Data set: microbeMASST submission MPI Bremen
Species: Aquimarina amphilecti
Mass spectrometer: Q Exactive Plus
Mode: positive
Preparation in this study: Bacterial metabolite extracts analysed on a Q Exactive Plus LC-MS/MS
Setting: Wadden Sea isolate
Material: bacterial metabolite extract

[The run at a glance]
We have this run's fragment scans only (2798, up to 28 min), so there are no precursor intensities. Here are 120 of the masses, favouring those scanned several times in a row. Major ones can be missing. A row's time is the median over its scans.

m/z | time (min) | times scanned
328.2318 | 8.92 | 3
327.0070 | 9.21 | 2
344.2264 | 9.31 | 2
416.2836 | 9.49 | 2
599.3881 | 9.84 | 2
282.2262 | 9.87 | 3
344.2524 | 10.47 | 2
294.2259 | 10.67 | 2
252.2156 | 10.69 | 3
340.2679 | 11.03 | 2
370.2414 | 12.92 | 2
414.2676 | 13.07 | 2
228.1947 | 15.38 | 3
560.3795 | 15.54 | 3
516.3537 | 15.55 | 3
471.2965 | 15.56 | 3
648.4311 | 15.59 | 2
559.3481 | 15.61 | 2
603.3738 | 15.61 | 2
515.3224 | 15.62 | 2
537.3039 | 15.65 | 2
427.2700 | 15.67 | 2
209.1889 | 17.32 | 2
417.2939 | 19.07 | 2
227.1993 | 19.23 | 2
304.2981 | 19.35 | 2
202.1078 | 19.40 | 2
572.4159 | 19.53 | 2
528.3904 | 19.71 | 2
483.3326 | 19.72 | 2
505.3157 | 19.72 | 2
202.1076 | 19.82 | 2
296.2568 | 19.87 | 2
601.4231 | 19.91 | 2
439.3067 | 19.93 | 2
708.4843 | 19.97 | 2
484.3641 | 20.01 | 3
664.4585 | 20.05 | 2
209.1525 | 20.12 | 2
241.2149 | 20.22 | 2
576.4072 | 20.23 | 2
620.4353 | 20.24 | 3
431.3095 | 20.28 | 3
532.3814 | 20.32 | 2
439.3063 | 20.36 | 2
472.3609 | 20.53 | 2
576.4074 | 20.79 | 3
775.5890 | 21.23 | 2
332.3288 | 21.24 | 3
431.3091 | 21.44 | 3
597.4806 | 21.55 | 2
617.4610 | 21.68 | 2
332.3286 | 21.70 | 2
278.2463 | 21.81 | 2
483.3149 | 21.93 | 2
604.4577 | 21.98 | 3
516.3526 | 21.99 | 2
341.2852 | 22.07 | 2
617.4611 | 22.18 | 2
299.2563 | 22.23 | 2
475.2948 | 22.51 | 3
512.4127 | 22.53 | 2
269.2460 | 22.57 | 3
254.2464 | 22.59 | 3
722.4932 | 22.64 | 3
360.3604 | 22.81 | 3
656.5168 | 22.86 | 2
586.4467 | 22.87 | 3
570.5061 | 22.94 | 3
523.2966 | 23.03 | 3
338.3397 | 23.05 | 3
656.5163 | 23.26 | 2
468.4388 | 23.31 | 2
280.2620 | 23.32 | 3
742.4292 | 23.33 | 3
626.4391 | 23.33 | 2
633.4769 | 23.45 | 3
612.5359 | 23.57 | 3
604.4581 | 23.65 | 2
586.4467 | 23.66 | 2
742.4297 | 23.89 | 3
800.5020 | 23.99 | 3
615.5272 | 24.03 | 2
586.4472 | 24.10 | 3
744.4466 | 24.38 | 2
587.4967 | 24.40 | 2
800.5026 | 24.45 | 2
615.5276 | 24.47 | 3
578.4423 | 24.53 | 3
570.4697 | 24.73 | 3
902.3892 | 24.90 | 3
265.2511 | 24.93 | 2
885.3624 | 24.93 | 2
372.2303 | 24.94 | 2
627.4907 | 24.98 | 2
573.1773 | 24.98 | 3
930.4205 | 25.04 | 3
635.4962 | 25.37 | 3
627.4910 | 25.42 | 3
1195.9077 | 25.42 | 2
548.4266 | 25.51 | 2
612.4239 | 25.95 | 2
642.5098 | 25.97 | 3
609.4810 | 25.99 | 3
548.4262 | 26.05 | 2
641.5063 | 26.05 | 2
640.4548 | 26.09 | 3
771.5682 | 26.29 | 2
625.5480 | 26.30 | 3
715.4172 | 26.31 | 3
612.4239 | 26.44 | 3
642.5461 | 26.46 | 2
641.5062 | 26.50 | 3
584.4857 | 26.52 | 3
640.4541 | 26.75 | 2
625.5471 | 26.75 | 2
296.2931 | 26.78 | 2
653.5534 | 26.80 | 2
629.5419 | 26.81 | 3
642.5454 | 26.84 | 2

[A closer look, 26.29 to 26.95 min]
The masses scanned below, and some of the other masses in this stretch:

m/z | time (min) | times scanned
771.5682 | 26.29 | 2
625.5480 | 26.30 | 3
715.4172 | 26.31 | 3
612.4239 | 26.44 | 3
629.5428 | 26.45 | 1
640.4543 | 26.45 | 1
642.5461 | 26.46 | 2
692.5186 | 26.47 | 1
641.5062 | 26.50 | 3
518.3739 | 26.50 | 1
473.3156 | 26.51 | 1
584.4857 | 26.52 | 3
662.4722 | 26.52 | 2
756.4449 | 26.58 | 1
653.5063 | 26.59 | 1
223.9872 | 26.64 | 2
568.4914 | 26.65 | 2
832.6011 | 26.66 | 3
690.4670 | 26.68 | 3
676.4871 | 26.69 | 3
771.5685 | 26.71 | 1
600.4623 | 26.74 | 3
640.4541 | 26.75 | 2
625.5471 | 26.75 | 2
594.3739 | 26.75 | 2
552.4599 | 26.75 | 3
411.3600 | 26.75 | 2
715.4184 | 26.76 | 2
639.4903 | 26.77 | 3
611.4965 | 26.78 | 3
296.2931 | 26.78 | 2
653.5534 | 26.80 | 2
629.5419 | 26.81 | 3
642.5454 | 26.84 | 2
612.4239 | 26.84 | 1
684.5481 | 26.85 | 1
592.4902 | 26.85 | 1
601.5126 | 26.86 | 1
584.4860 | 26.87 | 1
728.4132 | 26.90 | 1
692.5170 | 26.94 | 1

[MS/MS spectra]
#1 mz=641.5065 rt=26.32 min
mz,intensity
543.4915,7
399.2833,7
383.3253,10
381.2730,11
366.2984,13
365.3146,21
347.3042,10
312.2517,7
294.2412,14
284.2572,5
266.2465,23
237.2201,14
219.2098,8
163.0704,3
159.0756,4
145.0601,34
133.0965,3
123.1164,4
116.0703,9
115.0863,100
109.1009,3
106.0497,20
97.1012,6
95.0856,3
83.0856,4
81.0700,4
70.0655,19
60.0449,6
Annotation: Ion C36H69N2O7+, likely [M+H]+ of C36H68N2O7; structure open.
Structure candidates for C36H68N2O7 [M+H]+, most likely first:
NAGlySer 15:0/16:0, CCCCCCCCCCCCCCC(=O)OC(CCCCCCCC)CCCCCCC(=O)NCC(=O)NC(CO)C(=O)O 0.09
CC(C)CCCCCCCCCCCC(=O)OC(CCCCCCCCCCC(C)C)CC(=O)NCC(=O)NC(CO)C(=O)O 0.07
Topostin D (D640), CCCCCCCCCCCCCC(CC(=O)NCC(=O)NC(CO)C(=O)O)OC(=O)CCCCCCCCCCCC(C)C 0.07
other 0.77
Peak assignments:
399.2833 C21H39N2O5+
383.3253 C22H43N2O3+
381.2730 C21H37N2O4+
366.2984 C22H40NO3+
365.3146 C22H41N2O2+
347.3042 C22H39N2O+
312.2517 C18H34NO3+
294.2412 C18H32NO2+
284.2572 C17H34NO2+
266.2465 C17H32NO+
237.2201 C16H29O+
219.2098 C16H27+
145.0601 C5H9N2O3+
123.1164 C9H15+
116.0703 C5H10NO2+
115.0863 C5H11N2O+
106.0497 C3H8NO3+
97.1012 C7H13+
83.0856 C6H11+
70.0655 C4H8N+
60.0449 C2H6NO+

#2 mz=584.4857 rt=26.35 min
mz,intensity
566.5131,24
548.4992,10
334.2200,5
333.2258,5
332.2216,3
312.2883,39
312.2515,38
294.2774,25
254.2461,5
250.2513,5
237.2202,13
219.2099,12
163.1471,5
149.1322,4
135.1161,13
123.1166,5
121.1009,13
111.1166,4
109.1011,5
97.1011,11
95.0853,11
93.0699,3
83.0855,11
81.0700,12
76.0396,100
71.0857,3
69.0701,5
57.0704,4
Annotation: Ion C34H66NO6+, likely [M+H]+ of C34H65NO6; structure open.
Peak assignments:
333.2258 C17H33O6+
312.2883 C19H38NO2+
237.2202 C16H29O+
219.2099 C16H27+
163.1471 C12H19+
135.1161 C10H15+
123.1166 C9H15+
121.1009 C9H13+
111.1166 C8H15+
109.1011 C8H13+
97.1011 C7H13+
95.0853 C7H11+
83.0855 C6H11+
81.0700 C6H9+
76.0396 C2H6NO2+
69.0701 C5H9+

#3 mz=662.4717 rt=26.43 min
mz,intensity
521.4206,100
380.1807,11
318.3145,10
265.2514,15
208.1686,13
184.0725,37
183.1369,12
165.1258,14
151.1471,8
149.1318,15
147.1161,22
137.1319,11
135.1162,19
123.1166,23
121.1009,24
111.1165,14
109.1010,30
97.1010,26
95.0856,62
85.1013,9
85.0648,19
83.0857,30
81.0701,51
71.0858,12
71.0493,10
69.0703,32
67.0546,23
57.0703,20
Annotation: Composition C35H69NO8P+; not identified further. Class: Glycerophospholipids.
Peak assignments:
521.4206 C32H57O5+
318.3145 C22H40N+
265.2514 C18H33O+
208.1686 C13H22NO+
184.0725 C5H15NO4P+
183.1369 C11H19O2+
151.1471 C11H19+
149.1318 C11H17+
147.1161 C11H15+
137.1319 C10H17+
135.1162 C10H15+
123.1166 C9H15+
121.1009 C9H13+
111.1165 C8H15+
109.1010 C8H13+
97.1010 C7H13+
95.0856 C7H11+
85.1013 C6H13+
85.0648 C5H9O+
83.0857 C6H11+
81.0701 C6H9+
71.0858 C5H11+
71.0493 C4H7O+
69.0703 C5H9+
67.0546 C5H7+
57.0703 C4H9+

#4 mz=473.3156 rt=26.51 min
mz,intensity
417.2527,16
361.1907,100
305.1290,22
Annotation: Best ion formula, uncertain: C29H46O3P+.
Peak assignments:
361.1907 C21H30O3P+
305.1290 C17H22O3P+

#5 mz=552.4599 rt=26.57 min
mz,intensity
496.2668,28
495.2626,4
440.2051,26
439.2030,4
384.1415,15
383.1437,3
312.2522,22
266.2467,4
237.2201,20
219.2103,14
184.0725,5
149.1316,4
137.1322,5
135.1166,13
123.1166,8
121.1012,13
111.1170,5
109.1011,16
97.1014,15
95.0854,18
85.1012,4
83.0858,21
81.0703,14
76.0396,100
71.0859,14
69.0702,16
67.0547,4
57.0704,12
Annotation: Ion C33H62NO5+, likely [M+H]+ of C33H61NO5; structure open.
Structure candidates for C33H61NO5 [M+H]+, most likely first:
CC(C)CCCCCCCC=CCCC(=O)OC(CCCCCCCCCCC(C)C)CC(=O)NCC(=O)O 0.18
2-[8-[(Z)-pentadec-9-enoyl]oxyhexadecanoylamino]acetic acid, CCCCCC=CCCCCCCCC(=O)OC(CCCCCCCC)CCCCCCC(=O)NCC(=O)O 0.06
2-[8-[(Z)-hexadec-9-enoyl]oxypentadecanoylamino]acetic acid, CCCCCCC=CCCCCCCCC(=O)OC(CCCCCCC)CCCCCCC(=O)NCC(=O)O 0.03
other 0.73
Peak assignments:
312.2522 C18H34NO3+
237.2201 C16H29O+
219.2103 C16H27+
137.1322 C10H17+
135.1166 C10H15+
123.1166 C9H15+
121.1012 C9H13+
111.1170 C8H15+
109.1011 C8H13+
97.1014 C7H13+
95.0854 C7H11+
83.0858 C6H11+
81.0703 C6H9+
76.0396 C2H6NO2+
71.0859 C5H11+
69.0702 C5H9+
67.0547 C5H7+
57.0704 C4H9+

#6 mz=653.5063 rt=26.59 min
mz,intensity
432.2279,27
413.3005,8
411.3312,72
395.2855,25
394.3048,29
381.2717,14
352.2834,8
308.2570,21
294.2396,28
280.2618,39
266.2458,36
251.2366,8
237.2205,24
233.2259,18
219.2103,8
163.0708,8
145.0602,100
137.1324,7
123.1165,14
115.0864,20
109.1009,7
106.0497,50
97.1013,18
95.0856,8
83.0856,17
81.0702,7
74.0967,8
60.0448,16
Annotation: Ion C37H69N2O7+, likely [M+H]+ of C37H68N2O7; structure open.
Structure candidates for C37H68N2O7 [M+H]+, most likely first:
CC(C)CCCCCCCC=CCCC(=O)OC(CCCCCCCCCCCC(C)C)CC(=O)NCC(=O)NC(CO)C(=O)O 0.21
CCCCCCC=CCCCCCCCC(=O)OC(CCCCCCCC)CCCCCCC(=O)NCC(=O)NC(CO)C(=O)O 0.14
CCCCCC=CCCCCCCCC(=O)OC(CCCCCCCC)CCCCCCCC(=O)NCC(=O)NC(CO)C(=O)O 0.08
CCCC=CCCCCCCCC(=O)OC(CCCCCCCCCC)CCCCCCCC(=O)NCC(=O)NC(CO)C(=O)O 0.05
other 0.52
Peak assignments:
413.3005 C22H41N2O5+
352.2834 C21H38NO3+
308.2570 C19H34NO2+
251.2366 C17H31O+
237.2205 C16H29O+
233.2259 C17H29+
219.2103 C16H27+
163.0708 C5H11N2O4+
145.0602 C5H9N2O3+
137.1324 C10H17+
123.1165 C9H15+
115.0864 C5H11N2O+
109.1009 C8H13+
106.0497 C3H8NO3+
97.1013 C7H13+
95.0856 C7H11+
83.0856 C6H11+
81.0702 C6H9+
74.0967 C4H12N+
60.0448 C2H6NO+

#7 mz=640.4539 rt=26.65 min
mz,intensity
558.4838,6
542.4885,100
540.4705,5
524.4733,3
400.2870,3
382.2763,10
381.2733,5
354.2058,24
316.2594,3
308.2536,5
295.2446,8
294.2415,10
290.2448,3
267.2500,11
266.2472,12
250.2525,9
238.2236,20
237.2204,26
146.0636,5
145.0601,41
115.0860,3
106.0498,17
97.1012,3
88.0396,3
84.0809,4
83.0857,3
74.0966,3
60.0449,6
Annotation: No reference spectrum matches. No confident formula. Low-mass fragments fit 145.0601 C5H9N2O3+, 106.0498 C3H8NO3+, 60.0449 C2H6NO+.

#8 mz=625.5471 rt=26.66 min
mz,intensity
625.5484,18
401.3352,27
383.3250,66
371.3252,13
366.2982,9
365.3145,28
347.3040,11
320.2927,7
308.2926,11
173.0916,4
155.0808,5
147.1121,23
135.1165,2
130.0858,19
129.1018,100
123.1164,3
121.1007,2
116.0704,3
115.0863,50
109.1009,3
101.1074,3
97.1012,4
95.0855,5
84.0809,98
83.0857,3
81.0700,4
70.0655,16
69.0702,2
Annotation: Ion C37H73N2O5+, likely [M+H]+ of C37H72N2O5; structure open.
Peak assignments:
625.5484 precursor
401.3352 C22H45N2O4+
383.3250 C22H43N2O3+
371.3252 C21H43N2O3+
365.3145 C22H41N2O2+
173.0916 C7H13N2O3+
155.0808 C7H11N2O2+
147.1121 C6H15N2O2+
130.0858 C6H12NO2+
129.1018 C6H13N2O+
115.0863 C5H11N2O+
97.1012 C7H13+
95.0855 C7H11+
84.0809 C5H10N+
70.0655 C4H8N+

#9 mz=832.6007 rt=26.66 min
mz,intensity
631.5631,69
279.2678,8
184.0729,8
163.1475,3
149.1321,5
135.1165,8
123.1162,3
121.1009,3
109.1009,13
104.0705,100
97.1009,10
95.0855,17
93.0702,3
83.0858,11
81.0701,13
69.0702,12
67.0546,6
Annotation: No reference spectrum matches. No confident formula. Low-mass fragments fit 149.1321 C11H17+, 135.1165 C10H15+, 109.1009 C8H13+, 104.0705 C4H10NO2+, 97.1009 C7H13+, 95.0855 C7H11+, 83.0858 C6H11+, 81.0701 C6H9+, 69.0702 C5H9+, 67.0546 C5H7+.

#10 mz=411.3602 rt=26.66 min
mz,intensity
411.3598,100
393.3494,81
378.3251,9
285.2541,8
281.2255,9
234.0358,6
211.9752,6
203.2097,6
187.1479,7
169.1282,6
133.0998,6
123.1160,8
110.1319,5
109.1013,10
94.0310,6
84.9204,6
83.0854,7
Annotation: Composition C29H47O+; not identified further. This scan alone may not settle the call.

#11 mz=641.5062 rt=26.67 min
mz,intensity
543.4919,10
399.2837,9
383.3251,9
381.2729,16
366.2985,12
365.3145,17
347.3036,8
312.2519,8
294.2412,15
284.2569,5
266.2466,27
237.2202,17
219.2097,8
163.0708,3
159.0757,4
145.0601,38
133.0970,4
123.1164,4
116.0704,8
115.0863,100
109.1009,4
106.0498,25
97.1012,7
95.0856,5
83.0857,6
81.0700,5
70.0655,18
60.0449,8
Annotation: Ion C36H69N2O7+, likely [M+H]+ of C36H68N2O7; structure open. Class: Carboxylic acids and derivatives.
Structure candidates for C36H68N2O7 [M+H]+, most likely first:
NAGlySer 15:0/16:0, CCCCCCCCCCCCCCC(=O)OC(CCCCCCCC)CCCCCCC(=O)NCC(=O)NC(CO)C(=O)O 0.09
CC(C)CCCCCCCCCCCC(=O)OC(CCCCCCCCCCC(C)C)CC(=O)NCC(=O)NC(CO)C(=O)O 0.07
Topostin D (D640), CCCCCCCCCCCCCC(CC(=O)NCC(=O)NC(CO)C(=O)O)OC(=O)CCCCCCCCCCCC(C)C 0.07
other 0.77
Peak assignments:
399.2837 C21H39N2O5+
383.3251 C22H43N2O3+
381.2729 C21H37N2O4+
366.2985 C22H40NO3+
365.3145 C22H41N2O2+
312.2519 C18H34NO3+
294.2412 C18H32NO2+
284.2569 C17H34NO2+
266.2466 C17H32NO+
237.2202 C16H29O+
219.2097 C16H27+
145.0601 C5H9N2O3+
123.1164 C9H15+
116.0704 C5H10NO2+
115.0863 C5H11N2O+
109.1009 C8H13+
106.0498 C3H8NO3+
97.1012 C7H13+
95.0856 C7H11+
83.0857 C6H11+
81.0700 C6H9+
70.0655 C4H8N+
60.0449 C2H6NO+

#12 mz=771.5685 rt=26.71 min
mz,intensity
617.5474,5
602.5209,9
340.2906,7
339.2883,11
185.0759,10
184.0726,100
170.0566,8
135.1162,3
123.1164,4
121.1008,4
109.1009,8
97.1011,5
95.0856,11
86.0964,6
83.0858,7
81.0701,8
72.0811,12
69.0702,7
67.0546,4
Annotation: Likely the lipid PE 38:3 (C43H80NO8P, [M+H]+). What was isolated is the M+1 isotope of that ion.

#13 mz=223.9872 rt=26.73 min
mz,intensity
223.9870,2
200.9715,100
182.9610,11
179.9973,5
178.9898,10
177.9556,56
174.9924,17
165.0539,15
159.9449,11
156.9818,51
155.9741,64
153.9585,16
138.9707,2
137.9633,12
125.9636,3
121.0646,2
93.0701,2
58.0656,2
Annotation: Likely inorganic or metal-containing ion.

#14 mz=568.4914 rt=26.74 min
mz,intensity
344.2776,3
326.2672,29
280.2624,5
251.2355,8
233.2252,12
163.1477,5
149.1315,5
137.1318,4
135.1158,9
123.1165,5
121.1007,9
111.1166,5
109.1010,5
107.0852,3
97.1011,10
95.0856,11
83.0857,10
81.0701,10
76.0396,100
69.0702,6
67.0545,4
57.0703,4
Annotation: Tentatively CC(C)CCCCCCCCCCCC(=O)OC(CCCCCCCCCCCC(C)C)CC(=O)NCC(=O)O or a related isomer (C34H65NO5, [M+H]+).
Structure candidates for C34H65NO5 [M+H]+, most likely first:
CC(C)CCCCCCCCCCCC(=O)OC(CCCCCCCCCCCC(C)C)CC(=O)NCC(=O)O 0.30
other 0.70
Peak assignments:
326.2672 C19H36NO3+
280.2624 C18H34NO+
233.2252 C17H29+
163.1477 C12H19+
149.1315 C11H17+
137.1318 C10H17+
135.1158 C10H15+
123.1165 C9H15+
121.1007 C9H13+
111.1166 C8H15+
109.1010 C8H13+
97.1011 C7H13+
95.0856 C7H11+
83.0857 C6H11+
81.0701 C6H9+
76.0396 C2H6NO2+
69.0702 C5H9+
67.0545 C5H7+
57.0703 C4H9+

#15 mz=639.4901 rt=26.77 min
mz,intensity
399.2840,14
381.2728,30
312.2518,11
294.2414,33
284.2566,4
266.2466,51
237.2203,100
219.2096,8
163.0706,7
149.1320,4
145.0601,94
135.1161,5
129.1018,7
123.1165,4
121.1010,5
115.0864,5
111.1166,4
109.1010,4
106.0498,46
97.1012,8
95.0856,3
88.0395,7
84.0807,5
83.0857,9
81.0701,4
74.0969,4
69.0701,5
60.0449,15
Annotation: Ion C36H67N2O7+, likely [M+H]+ of C36H66N2O7; structure open.
Peak assignments:
399.2840 C21H39N2O5+
381.2728 C21H37N2O4+
312.2518 C18H34NO3+
294.2414 C18H32NO2+
266.2466 C17H32NO+
237.2203 C16H29O+
219.2096 C16H27+
163.0706 C5H11N2O4+
145.0601 C5H9N2O3+
135.1161 C10H15+
129.1018 C6H13N2O+
123.1165 C9H15+
121.1010 C9H13+
115.0864 C5H11N2O+
106.0498 C3H8NO3+
97.1012 C7H13+
88.0395 C3H6NO2+
84.0807 C5H10N+
83.0857 C6H11+
81.0701 C6H9+
69.0701 C5H9+
60.0449 C2H6NO+

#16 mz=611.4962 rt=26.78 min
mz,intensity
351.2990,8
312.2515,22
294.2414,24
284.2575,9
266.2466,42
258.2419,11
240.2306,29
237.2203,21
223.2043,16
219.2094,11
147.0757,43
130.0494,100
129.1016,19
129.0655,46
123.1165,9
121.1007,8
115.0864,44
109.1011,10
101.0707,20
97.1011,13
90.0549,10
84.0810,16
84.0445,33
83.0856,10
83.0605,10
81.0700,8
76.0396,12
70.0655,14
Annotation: Ion C35H67N2O6+, likely [M+H]+ of C35H66N2O6; structure open.
Structure candidates for C35H66N2O6 [M+H]+, most likely first:
CC(C)CCCCCCCCCCCC(=O)OC(CCCCCCCCCC(C)C)CC(=O)NC(CCC(N)=O)C(=O)O (in silico) 0.08
CCCCCCCCCCCCCC(=O)OC(CCCCCCCCCCCCC)CC(=O)NC(CCC(N)=O)C(=O)O (in silico) 0.03
other 0.89
Peak assignments:
351.2990 C21H39N2O2+
294.2414 C18H32NO2+
284.2575 C17H34NO2+
266.2466 C17H32NO+
258.2419 C15H32NO2+
237.2203 C16H29O+
147.0757 C5H11N2O3+
130.0494 C5H8NO3+
129.1016 C6H13N2O+
129.0655 C5H9N2O2+
123.1165 C9H15+
121.1007 C9H13+
115.0864 C5H11N2O+
109.1011 C8H13+
101.0707 C4H9N2O+
97.1011 C7H13+
90.0549 C3H8NO2+
84.0810 C5H10N+
84.0445 C4H6NO+
83.0856 C6H11+
83.0605 C4H7N2+
81.0700 C6H9+
76.0396 C2H6NO2+
70.0655 C4H8N+

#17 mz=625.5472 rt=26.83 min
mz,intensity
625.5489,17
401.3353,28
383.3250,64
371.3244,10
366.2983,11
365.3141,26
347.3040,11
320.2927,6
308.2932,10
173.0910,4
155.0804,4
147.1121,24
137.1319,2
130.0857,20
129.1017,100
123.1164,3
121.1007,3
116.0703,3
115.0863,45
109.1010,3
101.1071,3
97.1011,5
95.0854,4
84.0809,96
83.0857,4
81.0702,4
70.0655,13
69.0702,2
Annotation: Ion C37H73N2O5+, likely [M+H]+ of C37H72N2O5; structure open.
Peak assignments:
625.5489 precursor
401.3353 C22H45N2O4+
383.3250 C22H43N2O3+
366.2983 C22H40NO3+
308.2932 C20H38NO+
173.0910 C7H13N2O3+
147.1121 C6H15N2O2+
130.0857 C6H12NO2+
129.1017 C6H13N2O+
115.0863 C5H11N2O+
97.1011 C7H13+
95.0854 C7H11+
84.0809 C5H10N+
83.0857 C6H11+
81.0702 C6H9+
70.0655 C4H8N+

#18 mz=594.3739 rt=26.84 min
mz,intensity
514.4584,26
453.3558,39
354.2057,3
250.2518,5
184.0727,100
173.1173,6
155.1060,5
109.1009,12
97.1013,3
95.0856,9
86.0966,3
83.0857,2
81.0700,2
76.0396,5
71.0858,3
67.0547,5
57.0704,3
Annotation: Composition C29H57NO9P+; not identified further.
Peak assignments:
453.3558 C27H49O5+
250.2518 C17H32N+
184.0727 C5H15NO4P+
173.1173 C9H17O3+
155.1060 C9H15O2+
109.1009 C8H13+
95.0856 C7H11+
76.0396 C2H6NO2+
67.0547 C5H7+

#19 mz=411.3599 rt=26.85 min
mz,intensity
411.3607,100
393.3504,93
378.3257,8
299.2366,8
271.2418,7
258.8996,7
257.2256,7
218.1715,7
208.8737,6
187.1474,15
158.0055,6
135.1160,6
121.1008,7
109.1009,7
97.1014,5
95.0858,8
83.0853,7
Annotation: Composition C29H47O+; not identified further. Class: Steroids and steroid derivatives.
Peak assignments:
411.3607 precursor
393.3504 C29H45+ (loss of H2O)
299.2366 C21H31O+
271.2418 C20H31+
257.2256 C19H29+
187.1474 C14H19+
135.1160 C10H15+
121.1008 C9H13+
109.1009 C8H13+
97.1014 C7H13+
95.0858 C7H11+
83.0853 C6H11+

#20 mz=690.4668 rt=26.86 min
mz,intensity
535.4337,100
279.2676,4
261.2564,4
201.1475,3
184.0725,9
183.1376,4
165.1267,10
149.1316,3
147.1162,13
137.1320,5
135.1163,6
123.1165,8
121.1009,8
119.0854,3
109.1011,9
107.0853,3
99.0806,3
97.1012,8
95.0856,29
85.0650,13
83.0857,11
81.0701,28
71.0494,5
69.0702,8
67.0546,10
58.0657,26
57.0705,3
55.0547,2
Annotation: Ion C36H69NO9P+, likely [M+H]+ of C36H68NO9P; structure open.
Peak assignments:
535.4337 C33H59O5+
184.0725 C5H15NO4P+
183.1376 C11H19O2+
165.1267 C11H17O+
147.1162 C11H15+
137.1320 C10H17+
135.1163 C10H15+
123.1165 C9H15+
121.1009 C9H13+
109.1011 C8H13+
97.1012 C7H13+
95.0856 C7H11+
85.0650 C5H9O+
83.0857 C6H11+
81.0701 C6H9+
71.0494 C4H7O+
69.0702 C5H9+
67.0546 C5H7+
58.0657 C3H8N+

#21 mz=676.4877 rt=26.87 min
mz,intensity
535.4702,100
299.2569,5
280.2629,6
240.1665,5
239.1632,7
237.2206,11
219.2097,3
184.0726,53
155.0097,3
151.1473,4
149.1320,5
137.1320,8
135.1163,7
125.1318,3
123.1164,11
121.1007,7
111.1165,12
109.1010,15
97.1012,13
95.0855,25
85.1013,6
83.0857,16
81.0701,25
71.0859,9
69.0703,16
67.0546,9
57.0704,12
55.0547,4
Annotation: Composition C36H71NO8P+; not identified further.
Peak assignments:
535.4702 C34H63O4+
299.2569 C18H35O3+
280.2629 C18H34NO+
239.1632 C14H23O3+
237.2206 C16H29O+
184.0726 C5H15NO4P+
149.1320 C11H17+
137.1320 C10H17+
135.1163 C10H15+
123.1164 C9H15+
121.1007 C9H13+
111.1165 C8H15+
109.1010 C8H13+
97.1012 C7H13+
95.0855 C7H11+
85.1013 C6H13+
83.0857 C6H11+
81.0701 C6H9+
71.0859 C5H11+
69.0703 C5H9+
67.0546 C5H7+
57.0704 C4H9+
55.0547 C4H7+

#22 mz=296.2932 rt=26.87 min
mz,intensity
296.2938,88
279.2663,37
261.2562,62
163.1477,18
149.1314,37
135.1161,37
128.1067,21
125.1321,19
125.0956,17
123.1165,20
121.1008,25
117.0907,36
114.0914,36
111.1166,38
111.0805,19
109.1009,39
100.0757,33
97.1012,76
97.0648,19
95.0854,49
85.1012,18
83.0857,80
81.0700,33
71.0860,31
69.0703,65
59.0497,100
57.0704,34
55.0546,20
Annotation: Composition C19H38NO+; not identified further.
Peak assignments:
296.2938 precursor
149.1314 C11H17+
135.1161 C10H15+
128.1067 C7H14NO+
125.1321 C9H17+
125.0956 C8H13O+
123.1165 C9H15+
121.1008 C9H13+
114.0914 C6H12NO+
111.1166 C8H15+
111.0805 C7H11O+
109.1009 C8H13+
100.0757 C5H10NO+
97.1012 C7H13+
97.0648 C6H9O+
95.0854 C7H11+
85.1012 C6H13+
83.0857 C6H11+
81.0700 C6H9+
71.0860 C5H11+
69.0703 C5H9+
59.0497 C3H7O+
57.0704 C4H9+
55.0546 C4H7+

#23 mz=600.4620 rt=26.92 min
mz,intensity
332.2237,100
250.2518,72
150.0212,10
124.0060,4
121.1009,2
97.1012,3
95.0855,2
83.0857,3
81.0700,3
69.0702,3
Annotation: Composition C34H66NO5S+; not identified further. Class: Fatty Acyls.
Structure candidates, most likely first:
Flavocristamide A, CC(C)CCCCCCCCCC=CC(O)C(CS(=O)(=O)O)NC(=O)CC(O)CCCCCCCCCCCC(C)C as [M+H-H2O]+ 0.19
CCCCCCCC=CCCCCCCCC(=O)NC(CS(=O)(=O)O)C(O)C=CCCCCCCCCCCCC as [M+H]+ 0.05
other 0.76
Peak assignments:
332.2237 C17H34NO3S+
250.2518 C17H32N+
150.0212 C4H8NO3S+

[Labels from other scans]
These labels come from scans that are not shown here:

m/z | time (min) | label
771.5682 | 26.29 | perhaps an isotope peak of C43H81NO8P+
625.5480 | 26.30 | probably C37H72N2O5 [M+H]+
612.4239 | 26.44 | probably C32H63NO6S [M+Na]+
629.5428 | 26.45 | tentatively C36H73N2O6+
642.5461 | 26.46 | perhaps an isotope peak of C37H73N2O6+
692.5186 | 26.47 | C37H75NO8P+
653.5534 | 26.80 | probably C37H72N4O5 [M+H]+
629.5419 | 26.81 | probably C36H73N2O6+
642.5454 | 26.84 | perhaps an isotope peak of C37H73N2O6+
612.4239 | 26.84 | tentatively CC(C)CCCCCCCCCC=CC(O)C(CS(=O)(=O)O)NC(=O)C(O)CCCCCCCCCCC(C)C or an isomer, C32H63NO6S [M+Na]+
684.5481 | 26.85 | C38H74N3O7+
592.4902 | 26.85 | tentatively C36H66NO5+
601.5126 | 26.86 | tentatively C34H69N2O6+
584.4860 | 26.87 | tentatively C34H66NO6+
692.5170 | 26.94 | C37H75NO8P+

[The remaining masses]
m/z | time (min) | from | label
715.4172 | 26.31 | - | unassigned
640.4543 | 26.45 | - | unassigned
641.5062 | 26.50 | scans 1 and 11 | probably C36H68N2O7 [M+H]+
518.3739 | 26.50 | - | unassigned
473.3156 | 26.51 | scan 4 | tentatively C29H46O3P+
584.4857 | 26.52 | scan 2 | probably C34H65NO6 [M+H]+
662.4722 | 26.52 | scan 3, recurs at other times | C35H69NO8P+ (perhaps background, or a peak's tail)
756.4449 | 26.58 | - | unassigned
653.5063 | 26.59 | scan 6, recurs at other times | probably C37H68N2O7 [M+H]+ (perhaps background, or a peak's tail)
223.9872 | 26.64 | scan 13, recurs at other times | probably an inorganic or metal-containing ion (perhaps background, or a peak's tail)
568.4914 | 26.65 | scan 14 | tentatively CC(C)CCCCCCCCCCCC(=O)OC(CCCCCCCCCCCC(C)C)CC(=O)NCC(=O)O or an isomer, C34H65NO5 [M+H]+
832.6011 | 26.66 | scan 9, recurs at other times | unassigned (perhaps background, or a peak's tail)
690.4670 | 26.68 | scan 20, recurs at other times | probably C36H68NO9P [M+H]+ (perhaps background, or a peak's tail)
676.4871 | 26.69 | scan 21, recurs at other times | C36H71NO8P+ (perhaps background, or a peak's tail)
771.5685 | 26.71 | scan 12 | perhaps an isotope peak of C43H81NO8P+
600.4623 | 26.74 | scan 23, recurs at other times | C34H66NO5S+ (perhaps background, or a peak's tail)
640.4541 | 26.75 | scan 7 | unassigned
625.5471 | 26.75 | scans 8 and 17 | probably C37H72N2O5 [M+H]+
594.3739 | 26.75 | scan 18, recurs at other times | C29H57NO9P+ (perhaps background, or a peak's tail)
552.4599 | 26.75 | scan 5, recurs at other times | probably C33H61NO5 [M+H]+ (perhaps background, or a peak's tail)
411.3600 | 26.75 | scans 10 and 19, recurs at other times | probably C29H47O+ (perhaps background, or a peak's tail)
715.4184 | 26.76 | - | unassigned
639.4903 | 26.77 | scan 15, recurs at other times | probably C36H66N2O7 [M+H]+ (perhaps background, or a peak's tail)
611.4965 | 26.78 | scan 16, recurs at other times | probably C35H66N2O6 [M+H]+ (perhaps background, or a peak's tail)
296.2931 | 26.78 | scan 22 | C19H38NO+
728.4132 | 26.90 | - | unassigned